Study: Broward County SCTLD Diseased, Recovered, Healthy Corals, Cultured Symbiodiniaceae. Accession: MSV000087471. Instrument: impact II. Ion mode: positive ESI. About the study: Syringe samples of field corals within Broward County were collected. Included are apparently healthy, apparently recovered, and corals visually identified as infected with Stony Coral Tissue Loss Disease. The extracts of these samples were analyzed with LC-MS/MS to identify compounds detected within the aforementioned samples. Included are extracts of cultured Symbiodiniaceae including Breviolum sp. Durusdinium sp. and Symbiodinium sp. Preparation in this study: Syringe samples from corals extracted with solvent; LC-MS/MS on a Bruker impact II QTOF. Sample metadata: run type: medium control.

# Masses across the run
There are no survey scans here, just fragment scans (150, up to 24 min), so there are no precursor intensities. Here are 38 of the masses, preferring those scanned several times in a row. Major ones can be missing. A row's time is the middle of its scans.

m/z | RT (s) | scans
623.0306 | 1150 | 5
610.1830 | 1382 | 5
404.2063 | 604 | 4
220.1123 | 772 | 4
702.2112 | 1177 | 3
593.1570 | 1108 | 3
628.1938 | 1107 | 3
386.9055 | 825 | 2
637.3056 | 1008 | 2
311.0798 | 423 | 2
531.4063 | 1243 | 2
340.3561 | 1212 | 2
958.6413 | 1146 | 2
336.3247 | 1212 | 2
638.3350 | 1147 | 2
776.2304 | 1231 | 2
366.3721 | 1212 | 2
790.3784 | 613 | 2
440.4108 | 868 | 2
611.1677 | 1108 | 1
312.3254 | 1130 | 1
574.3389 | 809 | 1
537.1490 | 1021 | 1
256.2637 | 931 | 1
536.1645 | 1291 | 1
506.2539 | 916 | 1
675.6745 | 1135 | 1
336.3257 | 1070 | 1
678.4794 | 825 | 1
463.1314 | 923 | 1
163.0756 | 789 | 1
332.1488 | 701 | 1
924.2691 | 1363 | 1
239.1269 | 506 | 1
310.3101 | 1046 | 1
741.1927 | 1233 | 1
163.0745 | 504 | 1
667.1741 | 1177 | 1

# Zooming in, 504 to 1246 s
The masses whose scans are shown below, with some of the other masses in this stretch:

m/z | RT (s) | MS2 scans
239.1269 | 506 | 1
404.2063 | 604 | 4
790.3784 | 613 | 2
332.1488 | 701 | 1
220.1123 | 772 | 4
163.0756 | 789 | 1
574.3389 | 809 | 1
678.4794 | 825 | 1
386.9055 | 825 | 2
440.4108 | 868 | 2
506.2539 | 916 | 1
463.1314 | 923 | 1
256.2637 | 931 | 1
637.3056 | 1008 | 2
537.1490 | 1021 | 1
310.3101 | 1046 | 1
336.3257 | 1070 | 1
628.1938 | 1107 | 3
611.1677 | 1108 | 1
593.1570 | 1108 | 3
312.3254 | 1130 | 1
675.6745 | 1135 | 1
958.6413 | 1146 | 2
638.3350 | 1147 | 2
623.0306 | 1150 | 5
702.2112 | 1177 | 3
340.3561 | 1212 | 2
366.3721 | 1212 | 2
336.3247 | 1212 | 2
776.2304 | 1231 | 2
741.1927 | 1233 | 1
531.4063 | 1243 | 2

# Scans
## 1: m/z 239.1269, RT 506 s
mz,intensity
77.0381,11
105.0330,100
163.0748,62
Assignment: Likely formula C13H18O4 ([M+H]+, ion C13H19O4+). Class: Benzene and substituted derivatives.
Assigned peaks:
  77.0381 C6H5+
  105.0330 C7H5O+
  163.0748 C10H11O2+
Structure candidates for C13H18O4 [M+H]+, most likely first:
  2-(2-hydroxypropoxy)propyl benzoate, CC(O)COC(C)COC(=O)c1ccccc1 (0.22)
  1-(2-hydroxypropoxy)propan-2-yl benzoate, CC(O)COCC(C)OC(=O)c1ccccc1 (0.11)
  2-(1-hydroxypropan-2-yloxy)propyl benzoate, CC(CO)OC(C)COC(=O)c1ccccc1 (0.11)
  none of these (0.56)

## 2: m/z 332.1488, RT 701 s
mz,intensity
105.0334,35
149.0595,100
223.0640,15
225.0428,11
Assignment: The ion is C18H22NO5+.
Assigned peaks:
  105.0334 C7H5O+
  149.0595 C9H9O2+

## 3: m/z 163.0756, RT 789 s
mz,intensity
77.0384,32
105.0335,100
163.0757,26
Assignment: Likely formula C10H10O2 ([M+H]+, ion C10H11O2+).
Assigned peaks:
  77.0384 C6H5+
  105.0335 C7H5O+
  163.0757 C10H11O2+ (precursor)

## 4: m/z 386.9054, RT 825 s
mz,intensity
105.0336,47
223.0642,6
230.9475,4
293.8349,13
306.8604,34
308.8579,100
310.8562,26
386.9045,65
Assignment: Reads as inorganic or metal-containing ion.

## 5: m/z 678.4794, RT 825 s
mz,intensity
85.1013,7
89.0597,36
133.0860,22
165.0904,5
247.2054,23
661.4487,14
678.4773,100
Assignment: Likely formula C35H64O11 ([M+NH4]+, ion C35H68NO11+).
Assigned peaks:
  85.1013 C6H13+
  89.0597 C4H9O2+
  133.0860 C6H13O3+
  165.0904 C10H13O2+
  247.2054 C17H27O+
  661.4487 C35H65O11+
  678.4773 C35H68NO11+ (precursor)
Structure candidates for C35H64O11 [M+NH4]+, most likely first:
  CCCCCCCCCc1ccc(OCCOCCOCCOCCOCCOCCOCCOCCOCCOCCO)cc1 (0.49)
  CCCCCCCCCc1ccccc1OCCOCCOCCOCCOCCOCCOCCOCCOCCOCCO (0.04)
  CC(C)C(C)CC(C)(C)c1ccc(OCCOCCOCCOCCOCCOCCOCCOCCOCCOCCO)cc1 (0.03)
  none of these (0.44)

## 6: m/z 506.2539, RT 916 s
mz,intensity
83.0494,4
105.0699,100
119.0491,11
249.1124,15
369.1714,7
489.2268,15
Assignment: Likely formula C30H32O6 ([M+NH4]+, ion C30H36NO6+). A better scan would help confirm this.
Assigned peaks:
  83.0494 C5H7O+
  105.0699 C8H9+
  119.0491 C8H7O+
  249.1124 C14H17O4+
  489.2268 C30H33O6+

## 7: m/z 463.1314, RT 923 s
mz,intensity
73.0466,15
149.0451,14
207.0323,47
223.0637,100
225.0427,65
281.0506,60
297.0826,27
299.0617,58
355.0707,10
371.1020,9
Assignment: Unassigned.

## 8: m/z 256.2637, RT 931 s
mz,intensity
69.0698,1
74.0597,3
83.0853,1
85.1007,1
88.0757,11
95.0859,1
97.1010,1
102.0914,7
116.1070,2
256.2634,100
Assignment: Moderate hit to Palmitamide, CCCCCCCCCCCCCCCC(N)=O; C16H33NO as [M+H]+. The formula is firmer than the structure. The spectrum does not place double bonds or branches. Belongs to Lipids and lipid-like molecules > Fatty Acyls.
Assigned peaks:
  69.0698 C5H9+
  74.0597 C3H8NO+
  83.0853 C6H11+
  85.1007 C6H13+
  88.0757 C4H10NO+
  95.0859 C7H11+
  97.1010 C7H13+
  102.0914 C5H12NO+
  116.1070 C6H14NO+
  256.2634 C16H34NO+ (precursor)

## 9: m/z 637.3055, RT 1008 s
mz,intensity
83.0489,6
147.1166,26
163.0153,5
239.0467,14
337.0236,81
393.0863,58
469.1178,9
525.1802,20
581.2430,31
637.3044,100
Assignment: [M+H]+ of C33H50O8P2; best candidate, uncertain: CC(C)(C)c1ccc(OP2(=O)OCC3(CO2)COP(=O)(Oc2ccc(C(C)(C)C)cc2C(C)(C)C)OC3)c(C(C)(C)C)c1.
Assigned peaks:
  83.0489 C5H7O+
  147.1166 C11H15+
  163.0153 C5H8O4P+
  393.0863 C15H23O8P2+
  469.1178 C21H27O8P2+
  525.1802 C25H35O8P2+
  581.2430 C29H43O8P2+
  637.3044 C33H51O8P2+ (precursor)
Structure candidates for C33H50O8P2 [M+H]+, most likely first:
  CC(C)(C)c1ccc(OP2(=O)OCC3(CO2)COP(=O)(Oc2ccc(C(C)(C)C)cc2C(C)(C)C)OC3)c(C(C)(C)C)c1 (0.64)
  none of these (0.36)

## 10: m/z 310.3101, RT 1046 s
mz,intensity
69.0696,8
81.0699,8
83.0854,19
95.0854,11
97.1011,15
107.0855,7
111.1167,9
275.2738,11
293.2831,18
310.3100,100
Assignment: Likely formula C20H39NO ([M+H]+, ion C20H40NO+).
Assigned peaks:
  69.0696 C5H9+
  81.0699 C6H9+
  83.0854 C6H11+
  95.0854 C7H11+
  97.1011 C7H13+
  107.0855 C8H11+
  111.1167 C8H15+
  275.2738 C20H35+
  293.2831 C20H37O+
  310.3100 C20H40NO+ (precursor)

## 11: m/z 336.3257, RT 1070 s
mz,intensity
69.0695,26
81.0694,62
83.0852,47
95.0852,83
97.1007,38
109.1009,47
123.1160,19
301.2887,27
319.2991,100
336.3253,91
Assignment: Likely formula C22H41NO ([M+H]+, ion C22H42NO+).
Assigned peaks:
  69.0695 C5H9+
  81.0694 C6H9+
  83.0852 C6H11+
  95.0852 C7H11+
  97.1007 C7H13+
  109.1009 C8H13+
  123.1160 C9H15+
  301.2887 C22H37+
  319.2991 C22H39O+
  336.3253 C22H42NO+ (precursor)

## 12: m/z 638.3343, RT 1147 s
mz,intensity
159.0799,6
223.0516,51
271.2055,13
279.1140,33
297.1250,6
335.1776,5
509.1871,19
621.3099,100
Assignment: Ion formula probably C33H54NO7P2+.
Assigned peaks:
  159.0799 C11H11O+
  223.0516 C11H12O3P+
  271.2055 C19H27O+
  509.1871 C25H35O7P2+
  621.3099 C33H51O7P2+
Structure candidates for C33H50O7P2 [M+NH4]+, most likely first:
  CC(C)(C)c1ccc(OP2OCC3(CO2)COP(=O)(Oc2ccc(C(C)(C)C)cc2C(C)(C)C)OC3)c(C(C)(C)C)c1 (0.38)
  none of these (0.62)

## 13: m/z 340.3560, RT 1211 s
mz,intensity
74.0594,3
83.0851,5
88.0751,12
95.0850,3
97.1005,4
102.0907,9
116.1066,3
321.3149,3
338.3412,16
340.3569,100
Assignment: The ion is C22H46NO+. Class: Fatty Acyls.
Assigned peaks:
  74.0594 C3H8NO+
  83.0851 C6H11+
  88.0751 C4H10NO+
  95.0850 C7H11+
  97.1005 C7H13+
  102.0907 C5H12NO+
  116.1066 C6H14NO+
  340.3569 C22H46NO+ (precursor)

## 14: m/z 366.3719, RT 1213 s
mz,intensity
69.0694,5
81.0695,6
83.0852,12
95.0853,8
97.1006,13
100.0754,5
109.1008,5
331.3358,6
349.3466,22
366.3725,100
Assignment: Likely formula C24H47NO ([M+H]+, ion C24H48NO+).
Assigned peaks:
  69.0694 C5H9+
  81.0695 C6H9+
  83.0852 C6H11+
  95.0853 C7H11+
  97.1006 C7H13+
  100.0754 C5H10NO+
  109.1008 C8H13+
  331.3358 C24H43+
  349.3466 C24H45O+
  366.3725 C24H48NO+ (precursor)

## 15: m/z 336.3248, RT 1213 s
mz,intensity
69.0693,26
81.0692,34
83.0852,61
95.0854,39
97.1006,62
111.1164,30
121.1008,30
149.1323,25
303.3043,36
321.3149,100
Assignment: Ion formula probably C22H42NO+.
Assigned peaks:
  69.0693 C5H9+
  81.0692 C6H9+
  83.0852 C6H11+
  95.0854 C7H11+
  97.1006 C7H13+
  111.1164 C8H15+
  121.1008 C9H13+
  149.1323 C11H17+

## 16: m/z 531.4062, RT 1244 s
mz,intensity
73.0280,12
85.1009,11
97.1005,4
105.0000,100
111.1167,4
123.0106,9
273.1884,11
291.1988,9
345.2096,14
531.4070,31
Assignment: Likely formula C30H58O5S ([M+H]+, ion C30H59O5S+). Class: Carboxylic acids and derivatives.
Assigned peaks:
  73.0280 C3H5O2+
  85.1009 C6H13+
  97.1005 C7H13+
  105.0000 C3H5O2S+
  111.1167 C8H15+
  123.0106 C3H7O3S+
  273.1884 C15H29O2S+
  291.1988 C15H31O3S+
  345.2096 C18H33O4S+
  531.4070 C30H59O5S+ (precursor)
Structure candidates for C30H58O5S [M+H]+, most likely first:
  Didodecyl 3,3'-sulphinylbispropionate, CCCCCCCCCCCCOC(=O)CC[S+]([O-])CCC(=O)OCCCCCCCCCCCC (0.44)
  CCCCCCCCCCCCOC(=O)CCSCCC(=O)OCCCCCCC(O)CCCCC (0.04)
  CCCCCCCCCCCCOC(=O)CCSCC(O)C(=O)OCCCCCCCCCCCC (0.03)
  CCCCCCCCCCCCOC(=O)CCSCCC(=O)OCCCCCCCCCCCCO (in silico) (0.03)
  none of these (0.46)

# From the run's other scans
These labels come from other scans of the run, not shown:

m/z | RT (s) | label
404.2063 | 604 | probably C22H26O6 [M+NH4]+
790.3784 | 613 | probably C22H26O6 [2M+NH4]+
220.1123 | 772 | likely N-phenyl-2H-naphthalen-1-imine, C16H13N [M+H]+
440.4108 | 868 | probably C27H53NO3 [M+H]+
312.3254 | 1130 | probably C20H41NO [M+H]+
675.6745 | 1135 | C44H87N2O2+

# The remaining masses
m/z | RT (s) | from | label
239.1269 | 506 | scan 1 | probably C13H18O4 [M+H]+
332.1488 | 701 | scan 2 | C18H22NO5+
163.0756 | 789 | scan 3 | probably C10H10O2 [M+H]+
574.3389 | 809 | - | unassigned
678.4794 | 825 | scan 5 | probably C35H64O11 [M+NH4]+
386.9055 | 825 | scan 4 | probably an inorganic or metal-containing ion
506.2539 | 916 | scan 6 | probably C30H32O6 [M+NH4]+
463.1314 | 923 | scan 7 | unassigned
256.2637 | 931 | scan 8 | tentatively Palmitamide or an isomer, C16H33NO [M+H]+, usually a lab contaminant
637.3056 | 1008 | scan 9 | tentatively CC(C)(C)c1ccc(OP2(=O)OCC3(CO2)COP(=O)(Oc2ccc(C(C)(C)C)cc2C(C)(C)C)OC3)c(C(C)(C)C)c1, C33H50O8P2 [M+H]+, usually a lab contaminant
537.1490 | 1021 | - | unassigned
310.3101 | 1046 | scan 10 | probably C20H39NO [M+H]+
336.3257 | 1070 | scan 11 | probably C22H41NO [M+H]+
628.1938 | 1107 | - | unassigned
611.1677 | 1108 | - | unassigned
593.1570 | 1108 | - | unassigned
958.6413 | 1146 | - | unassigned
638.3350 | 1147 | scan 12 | tentatively C33H54NO7P2+
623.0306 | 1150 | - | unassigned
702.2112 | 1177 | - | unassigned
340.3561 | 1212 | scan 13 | C22H46NO+
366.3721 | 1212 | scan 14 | probably C24H47NO [M+H]+
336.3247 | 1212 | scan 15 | tentatively C22H42NO+
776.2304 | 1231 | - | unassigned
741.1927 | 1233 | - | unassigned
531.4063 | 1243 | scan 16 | probably C30H58O5S [M+H]+